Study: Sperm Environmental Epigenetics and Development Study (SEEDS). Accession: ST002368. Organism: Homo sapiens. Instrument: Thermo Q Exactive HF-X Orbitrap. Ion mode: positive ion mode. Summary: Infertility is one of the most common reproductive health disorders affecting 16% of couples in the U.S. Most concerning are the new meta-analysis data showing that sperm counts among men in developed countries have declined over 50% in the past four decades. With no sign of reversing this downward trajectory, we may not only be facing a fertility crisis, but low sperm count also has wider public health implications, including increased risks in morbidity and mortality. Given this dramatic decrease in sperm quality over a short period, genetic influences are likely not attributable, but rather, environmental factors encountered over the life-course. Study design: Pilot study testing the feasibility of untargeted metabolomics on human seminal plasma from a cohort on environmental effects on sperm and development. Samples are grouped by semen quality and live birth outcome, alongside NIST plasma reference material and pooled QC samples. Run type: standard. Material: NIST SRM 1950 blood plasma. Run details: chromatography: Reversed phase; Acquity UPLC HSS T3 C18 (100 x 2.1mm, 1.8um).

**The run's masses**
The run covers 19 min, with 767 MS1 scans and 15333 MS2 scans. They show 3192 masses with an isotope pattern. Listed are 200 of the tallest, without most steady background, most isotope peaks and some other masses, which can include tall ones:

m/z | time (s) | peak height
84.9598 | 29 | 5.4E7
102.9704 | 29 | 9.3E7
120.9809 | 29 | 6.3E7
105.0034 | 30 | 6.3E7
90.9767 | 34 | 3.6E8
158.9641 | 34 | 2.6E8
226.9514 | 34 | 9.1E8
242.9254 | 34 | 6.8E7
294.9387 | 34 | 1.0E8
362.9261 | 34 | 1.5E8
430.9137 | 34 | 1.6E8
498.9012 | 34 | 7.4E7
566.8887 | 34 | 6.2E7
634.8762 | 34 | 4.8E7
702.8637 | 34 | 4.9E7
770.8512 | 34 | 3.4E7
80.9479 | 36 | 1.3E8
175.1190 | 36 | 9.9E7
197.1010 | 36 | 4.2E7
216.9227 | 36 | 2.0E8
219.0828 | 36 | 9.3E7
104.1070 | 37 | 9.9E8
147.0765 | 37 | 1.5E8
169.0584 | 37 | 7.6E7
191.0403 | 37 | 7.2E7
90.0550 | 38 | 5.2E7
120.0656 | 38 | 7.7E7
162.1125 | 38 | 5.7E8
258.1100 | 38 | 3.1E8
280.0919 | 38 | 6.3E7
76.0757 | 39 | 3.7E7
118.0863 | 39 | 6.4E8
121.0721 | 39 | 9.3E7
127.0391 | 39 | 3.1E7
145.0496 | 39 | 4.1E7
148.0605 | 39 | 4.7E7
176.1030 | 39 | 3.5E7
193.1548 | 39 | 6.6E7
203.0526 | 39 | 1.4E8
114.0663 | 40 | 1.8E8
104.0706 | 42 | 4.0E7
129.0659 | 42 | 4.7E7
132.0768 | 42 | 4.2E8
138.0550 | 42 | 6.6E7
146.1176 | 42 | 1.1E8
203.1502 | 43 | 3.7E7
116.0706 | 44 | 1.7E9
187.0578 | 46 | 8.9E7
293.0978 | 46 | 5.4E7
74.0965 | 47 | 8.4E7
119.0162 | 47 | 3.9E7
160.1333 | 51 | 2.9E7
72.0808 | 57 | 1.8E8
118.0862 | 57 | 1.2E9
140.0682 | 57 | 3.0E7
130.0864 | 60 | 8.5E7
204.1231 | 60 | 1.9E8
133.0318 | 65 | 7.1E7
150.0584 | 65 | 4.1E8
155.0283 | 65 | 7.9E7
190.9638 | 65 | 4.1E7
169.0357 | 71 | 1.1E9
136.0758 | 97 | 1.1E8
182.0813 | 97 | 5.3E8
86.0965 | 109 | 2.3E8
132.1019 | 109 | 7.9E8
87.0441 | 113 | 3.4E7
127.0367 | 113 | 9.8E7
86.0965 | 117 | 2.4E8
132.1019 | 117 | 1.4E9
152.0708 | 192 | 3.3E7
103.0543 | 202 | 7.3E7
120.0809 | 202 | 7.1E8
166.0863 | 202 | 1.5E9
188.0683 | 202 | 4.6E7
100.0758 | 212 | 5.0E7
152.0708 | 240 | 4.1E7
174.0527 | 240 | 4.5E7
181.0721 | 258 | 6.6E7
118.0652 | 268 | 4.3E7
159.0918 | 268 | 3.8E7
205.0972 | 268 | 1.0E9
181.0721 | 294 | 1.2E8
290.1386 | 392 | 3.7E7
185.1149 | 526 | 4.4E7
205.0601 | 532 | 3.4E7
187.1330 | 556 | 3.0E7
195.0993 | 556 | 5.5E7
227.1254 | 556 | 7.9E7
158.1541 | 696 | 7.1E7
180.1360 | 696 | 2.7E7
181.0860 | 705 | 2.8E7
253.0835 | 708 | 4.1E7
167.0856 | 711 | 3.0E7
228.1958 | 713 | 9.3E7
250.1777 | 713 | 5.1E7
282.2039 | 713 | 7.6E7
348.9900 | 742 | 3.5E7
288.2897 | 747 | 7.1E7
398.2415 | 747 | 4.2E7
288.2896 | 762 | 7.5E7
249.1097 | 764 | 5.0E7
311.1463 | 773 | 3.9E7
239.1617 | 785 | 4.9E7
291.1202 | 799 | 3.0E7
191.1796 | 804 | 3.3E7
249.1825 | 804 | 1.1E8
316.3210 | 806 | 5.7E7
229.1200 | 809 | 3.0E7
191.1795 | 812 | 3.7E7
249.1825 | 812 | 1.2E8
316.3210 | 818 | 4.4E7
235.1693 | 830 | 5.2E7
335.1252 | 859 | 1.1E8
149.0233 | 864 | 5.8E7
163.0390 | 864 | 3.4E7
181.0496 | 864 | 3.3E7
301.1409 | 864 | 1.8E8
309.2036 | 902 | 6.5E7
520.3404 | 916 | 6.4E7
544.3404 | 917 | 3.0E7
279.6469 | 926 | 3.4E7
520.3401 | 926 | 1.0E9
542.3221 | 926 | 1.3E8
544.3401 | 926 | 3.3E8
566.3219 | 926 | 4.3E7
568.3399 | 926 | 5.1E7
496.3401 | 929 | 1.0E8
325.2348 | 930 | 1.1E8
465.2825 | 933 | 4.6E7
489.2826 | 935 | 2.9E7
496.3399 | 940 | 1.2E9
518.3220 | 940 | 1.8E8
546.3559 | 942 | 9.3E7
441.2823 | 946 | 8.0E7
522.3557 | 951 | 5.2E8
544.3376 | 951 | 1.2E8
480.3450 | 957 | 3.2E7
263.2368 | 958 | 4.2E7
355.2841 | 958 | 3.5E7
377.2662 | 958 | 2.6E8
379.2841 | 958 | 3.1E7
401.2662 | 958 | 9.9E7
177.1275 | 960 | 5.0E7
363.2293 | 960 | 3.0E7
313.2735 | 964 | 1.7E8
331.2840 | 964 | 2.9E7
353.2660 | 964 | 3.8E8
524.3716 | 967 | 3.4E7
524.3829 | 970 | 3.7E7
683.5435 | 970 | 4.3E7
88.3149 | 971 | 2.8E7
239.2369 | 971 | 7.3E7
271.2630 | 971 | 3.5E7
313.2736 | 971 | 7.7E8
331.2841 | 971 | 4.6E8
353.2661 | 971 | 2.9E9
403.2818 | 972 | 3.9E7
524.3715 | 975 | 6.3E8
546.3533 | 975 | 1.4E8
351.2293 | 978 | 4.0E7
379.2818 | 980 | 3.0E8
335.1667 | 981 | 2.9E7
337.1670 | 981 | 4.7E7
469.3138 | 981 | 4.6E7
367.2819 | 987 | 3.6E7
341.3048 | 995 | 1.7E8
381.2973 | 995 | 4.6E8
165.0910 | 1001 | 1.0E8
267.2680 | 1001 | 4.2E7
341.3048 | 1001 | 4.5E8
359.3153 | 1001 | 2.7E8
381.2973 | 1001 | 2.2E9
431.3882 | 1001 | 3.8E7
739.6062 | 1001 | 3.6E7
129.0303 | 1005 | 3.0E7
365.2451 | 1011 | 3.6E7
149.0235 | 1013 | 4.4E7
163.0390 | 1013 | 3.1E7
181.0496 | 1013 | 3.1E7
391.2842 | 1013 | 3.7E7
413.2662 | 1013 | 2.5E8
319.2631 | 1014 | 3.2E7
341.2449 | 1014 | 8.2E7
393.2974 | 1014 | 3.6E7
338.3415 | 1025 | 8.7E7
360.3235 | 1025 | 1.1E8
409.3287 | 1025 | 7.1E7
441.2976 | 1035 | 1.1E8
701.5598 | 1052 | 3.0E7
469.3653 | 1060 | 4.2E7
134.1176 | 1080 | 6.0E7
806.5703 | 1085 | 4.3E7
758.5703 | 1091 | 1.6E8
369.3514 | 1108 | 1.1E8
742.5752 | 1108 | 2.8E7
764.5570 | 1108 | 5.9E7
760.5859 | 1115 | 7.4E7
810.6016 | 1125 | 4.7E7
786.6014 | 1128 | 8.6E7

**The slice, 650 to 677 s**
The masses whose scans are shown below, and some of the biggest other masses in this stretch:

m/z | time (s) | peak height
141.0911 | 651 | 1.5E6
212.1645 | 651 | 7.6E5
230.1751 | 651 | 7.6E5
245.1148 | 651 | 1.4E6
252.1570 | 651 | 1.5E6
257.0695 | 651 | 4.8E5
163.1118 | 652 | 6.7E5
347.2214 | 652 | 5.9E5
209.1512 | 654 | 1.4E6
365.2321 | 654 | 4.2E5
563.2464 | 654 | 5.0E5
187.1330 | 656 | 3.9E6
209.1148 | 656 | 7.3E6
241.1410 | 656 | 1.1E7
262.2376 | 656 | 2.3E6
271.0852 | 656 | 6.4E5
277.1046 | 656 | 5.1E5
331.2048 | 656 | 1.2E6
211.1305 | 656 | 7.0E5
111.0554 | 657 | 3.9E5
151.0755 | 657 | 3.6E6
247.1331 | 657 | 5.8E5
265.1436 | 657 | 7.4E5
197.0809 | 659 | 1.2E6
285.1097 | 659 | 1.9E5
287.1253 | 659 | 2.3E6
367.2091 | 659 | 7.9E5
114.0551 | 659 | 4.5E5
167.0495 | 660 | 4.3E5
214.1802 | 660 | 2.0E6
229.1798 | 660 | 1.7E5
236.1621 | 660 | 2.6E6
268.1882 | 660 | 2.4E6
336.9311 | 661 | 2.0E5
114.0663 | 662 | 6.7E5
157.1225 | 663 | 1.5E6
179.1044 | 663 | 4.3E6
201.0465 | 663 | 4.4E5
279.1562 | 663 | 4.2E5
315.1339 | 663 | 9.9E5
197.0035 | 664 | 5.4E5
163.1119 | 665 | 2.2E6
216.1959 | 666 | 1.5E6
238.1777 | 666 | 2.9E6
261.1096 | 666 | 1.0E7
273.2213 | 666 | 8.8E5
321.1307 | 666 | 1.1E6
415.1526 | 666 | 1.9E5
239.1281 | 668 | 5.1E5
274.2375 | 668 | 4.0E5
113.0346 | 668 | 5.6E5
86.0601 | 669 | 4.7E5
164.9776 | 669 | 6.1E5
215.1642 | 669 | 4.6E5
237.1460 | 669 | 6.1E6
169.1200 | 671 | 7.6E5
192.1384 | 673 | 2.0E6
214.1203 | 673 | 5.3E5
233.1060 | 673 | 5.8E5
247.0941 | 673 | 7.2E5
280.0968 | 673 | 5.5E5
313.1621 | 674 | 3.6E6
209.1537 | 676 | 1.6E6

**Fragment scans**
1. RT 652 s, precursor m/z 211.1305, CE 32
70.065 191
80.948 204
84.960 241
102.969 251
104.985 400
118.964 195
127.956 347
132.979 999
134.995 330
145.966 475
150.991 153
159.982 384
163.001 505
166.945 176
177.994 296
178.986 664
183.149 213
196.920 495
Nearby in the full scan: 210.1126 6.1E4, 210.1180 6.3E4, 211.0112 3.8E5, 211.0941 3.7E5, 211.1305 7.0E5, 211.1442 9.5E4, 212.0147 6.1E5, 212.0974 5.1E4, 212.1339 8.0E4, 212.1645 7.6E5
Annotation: Formula: undetermined. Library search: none. The spectrum may be mixed.

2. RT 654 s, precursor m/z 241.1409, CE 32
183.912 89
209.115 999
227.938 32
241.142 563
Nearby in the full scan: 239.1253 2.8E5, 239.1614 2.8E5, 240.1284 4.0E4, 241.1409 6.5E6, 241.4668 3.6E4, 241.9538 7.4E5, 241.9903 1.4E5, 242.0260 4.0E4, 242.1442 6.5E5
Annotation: Ion formula probably C11H22NaO4+. A better scan would help confirm this.
Peaks: 209.115 = C10H18NaO3+ (loss of CH4O); 241.142 = precursor

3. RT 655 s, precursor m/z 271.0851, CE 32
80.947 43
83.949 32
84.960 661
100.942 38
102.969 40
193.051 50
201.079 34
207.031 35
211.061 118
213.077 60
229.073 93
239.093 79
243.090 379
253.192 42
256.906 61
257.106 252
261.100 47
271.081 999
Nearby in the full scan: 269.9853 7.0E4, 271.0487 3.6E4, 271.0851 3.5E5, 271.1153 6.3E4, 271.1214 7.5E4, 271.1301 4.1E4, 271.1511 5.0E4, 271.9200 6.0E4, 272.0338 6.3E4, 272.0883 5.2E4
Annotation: Reads as calcium adduct ion (CaC11H19O5+).

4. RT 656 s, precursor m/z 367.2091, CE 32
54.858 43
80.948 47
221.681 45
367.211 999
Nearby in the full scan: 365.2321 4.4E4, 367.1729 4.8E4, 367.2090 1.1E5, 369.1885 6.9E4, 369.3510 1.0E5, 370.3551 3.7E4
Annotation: Ion formula probably C18H32NaO6+. A better scan would help confirm this.

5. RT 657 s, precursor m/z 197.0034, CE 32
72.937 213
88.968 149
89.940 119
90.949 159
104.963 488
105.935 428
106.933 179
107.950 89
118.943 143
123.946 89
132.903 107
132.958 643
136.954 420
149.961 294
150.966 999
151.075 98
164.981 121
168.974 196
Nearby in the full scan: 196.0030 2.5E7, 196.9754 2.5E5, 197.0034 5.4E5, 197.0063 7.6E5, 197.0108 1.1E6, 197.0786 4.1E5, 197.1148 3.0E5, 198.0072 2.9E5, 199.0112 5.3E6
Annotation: Likely inorganic or metal-containing ion. The spectrum may be mixed.

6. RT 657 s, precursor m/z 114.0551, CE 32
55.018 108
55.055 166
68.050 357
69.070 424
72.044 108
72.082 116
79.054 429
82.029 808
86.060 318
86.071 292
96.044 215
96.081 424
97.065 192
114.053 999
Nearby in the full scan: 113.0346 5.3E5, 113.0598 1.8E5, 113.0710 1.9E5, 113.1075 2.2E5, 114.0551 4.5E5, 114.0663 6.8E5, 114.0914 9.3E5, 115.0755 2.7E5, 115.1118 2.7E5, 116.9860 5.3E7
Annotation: Ion C5H8NO2+, likely [M+H]+ of C5H7NO2; structure open.
Peaks: 55.018 = C3H3O+ (loss of C2H5NO); 55.055 = C4H7+ (loss of CHNO2); 68.050 = C4H6N+ (loss of CH2O2); 72.044 = C3H6NO+ (loss of C2H2O); 82.029 = C4H4NO+ (loss of CH4O); 86.060 = C4H8NO+ (loss of CO); 96.044 = C5H6NO+ (loss of H2O)
Ranked candidates for C5H7NO2 [M+H]+: N-Methylsuccinimide, CN1C(=O)CCC1=O (0.12); other (0.88)

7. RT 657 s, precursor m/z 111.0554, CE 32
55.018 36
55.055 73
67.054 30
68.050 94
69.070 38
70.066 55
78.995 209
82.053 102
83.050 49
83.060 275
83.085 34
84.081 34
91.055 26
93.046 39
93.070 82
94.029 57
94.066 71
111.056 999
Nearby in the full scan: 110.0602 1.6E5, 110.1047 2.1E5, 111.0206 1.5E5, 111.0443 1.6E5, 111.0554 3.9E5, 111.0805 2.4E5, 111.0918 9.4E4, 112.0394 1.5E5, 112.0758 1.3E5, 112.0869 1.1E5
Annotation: Ion C5H7N2O+, likely [M+H]+ of C5H6N2O; structure open. The spectrum may be mixed.

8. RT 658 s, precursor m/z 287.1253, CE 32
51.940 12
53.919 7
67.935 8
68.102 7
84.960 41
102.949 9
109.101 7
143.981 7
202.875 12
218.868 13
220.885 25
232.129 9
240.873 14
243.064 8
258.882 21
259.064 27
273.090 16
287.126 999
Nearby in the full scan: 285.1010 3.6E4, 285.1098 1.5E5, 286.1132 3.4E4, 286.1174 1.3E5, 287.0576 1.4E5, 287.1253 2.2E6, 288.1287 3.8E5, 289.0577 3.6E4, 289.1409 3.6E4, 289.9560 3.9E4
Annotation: Ion formula C15H20NaO4+; adduct and structure open. Another ion of the same compound would help confirm this.

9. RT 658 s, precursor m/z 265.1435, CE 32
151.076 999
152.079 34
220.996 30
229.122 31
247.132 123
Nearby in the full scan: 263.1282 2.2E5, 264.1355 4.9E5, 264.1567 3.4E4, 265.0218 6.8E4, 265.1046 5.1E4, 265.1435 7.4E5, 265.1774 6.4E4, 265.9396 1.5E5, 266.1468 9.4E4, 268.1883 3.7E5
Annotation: [M+H]+ of Gamma-CEHC (C15H20O4); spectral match. Cc1c(O)cc2c(c1C)OC(C)(CCC(=O)O)CC2 A positional isomer or stereoisomer could give the same spectrum.
Peaks: 151.076 = C9H11O2+; 229.122 = C15H17O2+ (loss of 2 H2O)

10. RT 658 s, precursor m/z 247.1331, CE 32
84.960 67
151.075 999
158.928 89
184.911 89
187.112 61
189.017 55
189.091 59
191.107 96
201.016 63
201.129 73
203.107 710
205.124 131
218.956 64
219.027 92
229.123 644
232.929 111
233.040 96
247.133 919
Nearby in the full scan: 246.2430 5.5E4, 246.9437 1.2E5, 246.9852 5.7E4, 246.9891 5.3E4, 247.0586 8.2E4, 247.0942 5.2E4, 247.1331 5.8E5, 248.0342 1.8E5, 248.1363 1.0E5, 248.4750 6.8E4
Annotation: Appears at about the same time as scan 9, and the two masses fit one molecule, C15H20O4, as [M+H]+ there and [M+H-H2O]+ here. That would make the ion C15H19O3+.
Peaks: 151.075 = C9H11O2+ (loss of C6H8O); 187.112 = C13H15O+ (loss of C2H4O2); 189.091 = C12H13O2+ (loss of C3H6O); 191.107 = C12H15O2+ (loss of C3H4O); 201.129 = C14H17O+ (loss of CH2O2); 203.107 = C13H15O2+ (loss of C2H4O); 229.123 = C15H17O2+ (loss of H2O); 247.133 = precursor

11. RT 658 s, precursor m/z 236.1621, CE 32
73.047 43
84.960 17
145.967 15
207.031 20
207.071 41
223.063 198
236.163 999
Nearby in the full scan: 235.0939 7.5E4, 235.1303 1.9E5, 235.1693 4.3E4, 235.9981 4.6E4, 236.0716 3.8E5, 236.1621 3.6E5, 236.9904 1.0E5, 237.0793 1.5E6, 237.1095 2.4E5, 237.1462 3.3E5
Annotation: Likely siloxane background ion. The spectrum may be mixed.

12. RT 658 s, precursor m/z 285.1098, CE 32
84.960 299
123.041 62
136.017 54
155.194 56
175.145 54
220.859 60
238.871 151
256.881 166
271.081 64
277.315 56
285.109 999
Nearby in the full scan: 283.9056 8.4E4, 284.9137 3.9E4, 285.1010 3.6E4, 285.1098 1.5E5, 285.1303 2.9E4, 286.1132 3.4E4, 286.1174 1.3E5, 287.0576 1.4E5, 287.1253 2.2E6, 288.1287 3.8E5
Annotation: Ion formula C15H18NaO4+; adduct and structure open. Another ion of the same compound would help confirm this.

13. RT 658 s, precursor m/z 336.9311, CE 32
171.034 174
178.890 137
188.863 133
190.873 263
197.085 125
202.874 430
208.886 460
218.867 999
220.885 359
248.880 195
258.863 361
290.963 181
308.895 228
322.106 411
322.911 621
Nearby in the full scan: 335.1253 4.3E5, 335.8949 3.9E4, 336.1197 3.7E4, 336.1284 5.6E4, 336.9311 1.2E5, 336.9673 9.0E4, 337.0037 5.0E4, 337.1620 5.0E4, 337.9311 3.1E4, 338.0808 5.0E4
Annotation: Likely inorganic or metal-containing ion. The spectrum may be mixed.

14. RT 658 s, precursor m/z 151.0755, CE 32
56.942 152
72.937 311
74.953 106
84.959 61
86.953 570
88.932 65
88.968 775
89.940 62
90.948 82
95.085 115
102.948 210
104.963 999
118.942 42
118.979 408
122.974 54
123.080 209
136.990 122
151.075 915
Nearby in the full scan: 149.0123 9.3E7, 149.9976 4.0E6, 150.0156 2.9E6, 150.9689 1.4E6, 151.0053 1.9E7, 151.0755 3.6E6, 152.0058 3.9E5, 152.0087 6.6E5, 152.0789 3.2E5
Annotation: Ion formula probably C9H11O2+. May be an in-source fragment. Some main peaks are unassigned, so the spectrum may be mixed. The spectrum may be mixed.

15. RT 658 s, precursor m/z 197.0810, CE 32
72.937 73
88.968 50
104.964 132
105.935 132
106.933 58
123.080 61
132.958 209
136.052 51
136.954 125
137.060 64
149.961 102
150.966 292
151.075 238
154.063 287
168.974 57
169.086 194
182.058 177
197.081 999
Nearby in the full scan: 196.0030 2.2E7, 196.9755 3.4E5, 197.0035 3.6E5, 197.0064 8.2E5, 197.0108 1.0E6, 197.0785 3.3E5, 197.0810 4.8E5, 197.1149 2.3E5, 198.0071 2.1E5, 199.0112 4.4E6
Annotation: Ion C10H13O4+, likely [M+H]+ of C10H12O4; structure open. The spectrum may be mixed.

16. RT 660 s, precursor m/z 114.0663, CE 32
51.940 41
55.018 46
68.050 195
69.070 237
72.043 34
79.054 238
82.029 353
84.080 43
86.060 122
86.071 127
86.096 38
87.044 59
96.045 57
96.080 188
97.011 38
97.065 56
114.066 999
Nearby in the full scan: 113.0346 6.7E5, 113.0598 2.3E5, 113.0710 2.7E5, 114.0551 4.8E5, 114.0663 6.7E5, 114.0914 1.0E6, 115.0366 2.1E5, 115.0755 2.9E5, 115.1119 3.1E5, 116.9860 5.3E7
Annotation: Ion formula C4H8N3O+; adduct and structure open. The spectrum may be mixed.

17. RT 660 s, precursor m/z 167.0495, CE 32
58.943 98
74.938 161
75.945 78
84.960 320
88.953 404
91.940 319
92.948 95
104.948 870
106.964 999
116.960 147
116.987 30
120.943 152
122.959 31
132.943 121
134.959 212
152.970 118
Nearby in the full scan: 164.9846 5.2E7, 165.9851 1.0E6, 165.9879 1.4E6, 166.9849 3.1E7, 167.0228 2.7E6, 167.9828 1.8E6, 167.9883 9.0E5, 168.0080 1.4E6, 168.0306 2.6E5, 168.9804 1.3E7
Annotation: Likely inorganic or metal-containing ion. The spectrum may be mixed.

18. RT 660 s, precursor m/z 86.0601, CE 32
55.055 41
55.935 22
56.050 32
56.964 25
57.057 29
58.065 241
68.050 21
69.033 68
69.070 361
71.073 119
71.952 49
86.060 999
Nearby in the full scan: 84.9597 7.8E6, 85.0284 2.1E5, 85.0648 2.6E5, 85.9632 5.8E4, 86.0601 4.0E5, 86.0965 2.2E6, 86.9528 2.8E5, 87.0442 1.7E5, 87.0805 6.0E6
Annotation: Ion formula C4H8NO+; adduct and structure open. May be an in-source fragment. The spectrum may be mixed.

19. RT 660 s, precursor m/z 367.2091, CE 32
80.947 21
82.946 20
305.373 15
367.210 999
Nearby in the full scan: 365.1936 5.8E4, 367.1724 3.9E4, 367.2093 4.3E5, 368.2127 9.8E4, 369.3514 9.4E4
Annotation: Ion formula probably C18H32NaO6+. A better scan would help confirm this.

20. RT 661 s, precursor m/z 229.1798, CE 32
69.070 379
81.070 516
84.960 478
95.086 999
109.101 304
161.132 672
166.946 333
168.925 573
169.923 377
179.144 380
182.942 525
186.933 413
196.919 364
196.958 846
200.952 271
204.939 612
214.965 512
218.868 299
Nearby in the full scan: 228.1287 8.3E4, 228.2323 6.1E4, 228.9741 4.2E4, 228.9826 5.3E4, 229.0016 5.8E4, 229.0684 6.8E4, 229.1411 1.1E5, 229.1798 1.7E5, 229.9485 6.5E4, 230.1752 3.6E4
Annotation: Ion C13H25O3+, likely [M+H]+ of C13H24O3; structure open. The spectrum may be mixed.

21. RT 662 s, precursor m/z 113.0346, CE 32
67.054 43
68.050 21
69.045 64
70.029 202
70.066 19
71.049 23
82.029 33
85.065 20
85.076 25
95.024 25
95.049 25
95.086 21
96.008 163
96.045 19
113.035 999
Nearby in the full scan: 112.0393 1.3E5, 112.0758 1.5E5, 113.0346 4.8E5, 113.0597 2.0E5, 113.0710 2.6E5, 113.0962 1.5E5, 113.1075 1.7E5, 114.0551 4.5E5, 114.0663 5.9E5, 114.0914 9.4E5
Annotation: Ion C4H5N2O2+, likely [M+H]+ of C4H4N2O2; structure open.
Peaks: 69.045 = C3H5N2+ (loss of CO2); 70.029 = C3H4NO+ (loss of HNCO); 95.024 = C4H3N2O+ (loss of H2O); 96.008 = C4H2NO2+ (loss of NH3); 113.035 = precursor
Ranked candidates for C4H4N2O2 [M+H]+: Uracil, O=c1cc[nH]c(=O)[nH]1 (0.48); other (0.52)

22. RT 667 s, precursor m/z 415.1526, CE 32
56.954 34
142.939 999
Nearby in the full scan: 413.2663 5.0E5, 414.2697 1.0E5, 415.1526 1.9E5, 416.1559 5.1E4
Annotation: Ion formula probably C21H28KO6+. Another ion of the same compound would help confirm this.
Peaks: 142.939 = C2KO5+

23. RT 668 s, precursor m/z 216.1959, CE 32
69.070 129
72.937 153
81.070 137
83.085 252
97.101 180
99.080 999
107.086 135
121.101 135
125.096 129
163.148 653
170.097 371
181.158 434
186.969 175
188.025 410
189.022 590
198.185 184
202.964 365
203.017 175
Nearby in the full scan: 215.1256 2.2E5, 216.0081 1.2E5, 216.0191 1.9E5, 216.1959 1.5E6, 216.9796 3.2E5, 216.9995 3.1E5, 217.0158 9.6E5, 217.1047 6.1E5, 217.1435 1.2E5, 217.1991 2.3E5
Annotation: Ion formula probably C12H26NO2+. A better scan would help confirm this.
Peaks: 69.070 = C5H9+; 81.070 = C6H9+; 83.085 = C6H11+; 97.101 = C7H13+; 99.080 = C6H11O+; 107.086 = C8H11+; 121.101 = C9H13+; 163.148 = C12H19+ (loss of 2 H2O + NH3); 181.158 = C12H21O+ (loss of H2O + NH3); 198.185 = C12H24NO+ (loss of H2O)

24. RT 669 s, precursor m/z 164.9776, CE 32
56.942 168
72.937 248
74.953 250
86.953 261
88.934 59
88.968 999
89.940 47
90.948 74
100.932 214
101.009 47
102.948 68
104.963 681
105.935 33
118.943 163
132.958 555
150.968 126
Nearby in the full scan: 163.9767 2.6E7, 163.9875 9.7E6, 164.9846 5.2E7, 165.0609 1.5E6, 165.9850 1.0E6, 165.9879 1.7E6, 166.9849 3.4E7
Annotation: Likely inorganic or metal-containing ion. The spectrum may be mixed.

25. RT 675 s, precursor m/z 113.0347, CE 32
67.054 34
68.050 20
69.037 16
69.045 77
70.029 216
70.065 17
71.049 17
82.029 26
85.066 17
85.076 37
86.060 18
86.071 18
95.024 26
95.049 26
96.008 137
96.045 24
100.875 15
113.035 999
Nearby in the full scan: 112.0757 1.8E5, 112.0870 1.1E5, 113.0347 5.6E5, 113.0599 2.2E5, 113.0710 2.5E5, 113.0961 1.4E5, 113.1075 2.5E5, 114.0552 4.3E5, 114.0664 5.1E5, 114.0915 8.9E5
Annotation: Ion C4H5N2O2+, likely [M+H]+ of C4H4N2O2; structure open. Likely class: Diazines.
Peaks: 69.045 = C3H5N2+ (loss of CO2); 70.029 = C3H4NO+ (loss of HNCO); 95.024 = C4H3N2O+ (loss of H2O); 96.008 = C4H2NO2+ (loss of NH3); 113.035 = precursor
Ranked candidates for C4H4N2O2 [M+H]+: Uracil, O=c1cc[nH]c(=O)[nH]1 (0.47); other (0.53)

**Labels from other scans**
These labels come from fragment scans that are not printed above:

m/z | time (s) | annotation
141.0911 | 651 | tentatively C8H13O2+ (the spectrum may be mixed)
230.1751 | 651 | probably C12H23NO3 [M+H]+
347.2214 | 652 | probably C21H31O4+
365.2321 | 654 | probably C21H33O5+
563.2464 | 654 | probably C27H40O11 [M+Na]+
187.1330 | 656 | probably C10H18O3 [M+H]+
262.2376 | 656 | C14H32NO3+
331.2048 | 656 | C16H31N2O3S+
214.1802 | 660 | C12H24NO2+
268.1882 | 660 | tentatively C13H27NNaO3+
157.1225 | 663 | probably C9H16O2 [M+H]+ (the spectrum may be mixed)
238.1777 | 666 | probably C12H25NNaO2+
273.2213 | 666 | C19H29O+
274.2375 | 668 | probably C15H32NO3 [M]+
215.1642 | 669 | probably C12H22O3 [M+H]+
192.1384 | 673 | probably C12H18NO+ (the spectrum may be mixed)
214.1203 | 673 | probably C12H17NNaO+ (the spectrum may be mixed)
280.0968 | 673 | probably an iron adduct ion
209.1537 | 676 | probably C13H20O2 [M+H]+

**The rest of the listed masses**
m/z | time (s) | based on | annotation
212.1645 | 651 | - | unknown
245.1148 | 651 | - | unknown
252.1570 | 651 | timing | probably [M+Na]+ of the molecule that gives 230.1751 (C12H23NO3)
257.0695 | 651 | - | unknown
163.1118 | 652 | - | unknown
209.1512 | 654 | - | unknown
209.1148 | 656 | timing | probably [M+Na]+ of the molecule that gives 187.1330 (C10H18O3)
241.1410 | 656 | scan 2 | tentatively C11H22NaO4+
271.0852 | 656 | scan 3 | probably a calcium adduct ion
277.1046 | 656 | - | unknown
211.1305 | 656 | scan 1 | unknown
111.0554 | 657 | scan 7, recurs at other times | probably C5H6N2O [M+H]+ (the spectrum may be mixed) (perhaps background, or a peak's tail)
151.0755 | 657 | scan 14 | tentatively C9H11O2+ (the spectrum may be mixed)
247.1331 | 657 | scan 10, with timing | probably [M+H-H2O]+ of the molecule that gives 265.1436 (putatively Gamma-CEHC)
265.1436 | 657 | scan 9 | putatively Gamma-CEHC, C15H20O4 [M+H]+
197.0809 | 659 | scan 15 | probably C10H12O4 [M+H]+ (the spectrum may be mixed)
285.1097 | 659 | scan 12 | probably C15H18NaO4+
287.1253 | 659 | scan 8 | probably C15H20NaO4+
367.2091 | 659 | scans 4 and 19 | tentatively C18H32NaO6+
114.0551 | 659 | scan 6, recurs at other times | probably C5H7NO2 [M+H]+ (perhaps background, or a peak's tail)
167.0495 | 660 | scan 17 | probably an inorganic or metal-containing ion
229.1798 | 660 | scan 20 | probably C13H24O3 [M+H]+ (the spectrum may be mixed)
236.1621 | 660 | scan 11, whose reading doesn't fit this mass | unknown
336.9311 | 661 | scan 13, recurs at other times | probably an inorganic or metal-containing ion (perhaps background, or a peak's tail)
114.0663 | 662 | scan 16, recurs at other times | probably C4H8N3O+ (the spectrum may be mixed) (perhaps background, or a peak's tail)
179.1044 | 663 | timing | probably [M+Na]+ of the molecule that gives 157.1225 (C9H16O2)
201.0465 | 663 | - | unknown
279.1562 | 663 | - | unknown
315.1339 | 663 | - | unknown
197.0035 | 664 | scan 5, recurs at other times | probably an inorganic or metal-containing ion (perhaps background, or a peak's tail)
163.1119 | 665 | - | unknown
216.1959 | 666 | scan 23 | tentatively C12H26NO2+
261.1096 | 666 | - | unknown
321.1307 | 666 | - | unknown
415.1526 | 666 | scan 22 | tentatively C21H28KO6+
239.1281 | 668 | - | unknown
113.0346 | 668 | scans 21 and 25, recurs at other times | probably C4H4N2O2 [M+H]+ (perhaps background, or a peak's tail)
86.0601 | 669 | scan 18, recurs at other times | probably C4H8NO+ (the spectrum may be mixed) (perhaps background, or a peak's tail)
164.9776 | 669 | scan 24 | probably an inorganic or metal-containing ion
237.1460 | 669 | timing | probably [M+Na]+ of the molecule that gives 215.1642 (C12H22O3)
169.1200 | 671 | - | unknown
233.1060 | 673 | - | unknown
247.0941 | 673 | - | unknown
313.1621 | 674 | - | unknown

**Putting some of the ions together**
- At 651 s, 2 masses probably come from one molecule, C12H23NO3: 230.1751 [M+H]+ and 252.1570 [M+Na]+.
- At 656 s, 2 masses probably come from one molecule, C10H18O3: 187.1330 [M+H]+ and 209.1148 [M+Na]+.
- At 657 s, 2 masses probably come from one molecule, putatively Gamma-CEHC (C15H20O4): 265.1436 [M+H]+ and 247.1331 [M+H-H2O]+.
- At 663 s, 2 masses probably come from one molecule, C9H16O2: 157.1225 [M+H]+ and 179.1044 [M+Na]+.
- At 669 s, 2 masses probably come from one molecule, C12H22O3: 215.1642 [M+H]+ and 237.1460 [M+Na]+.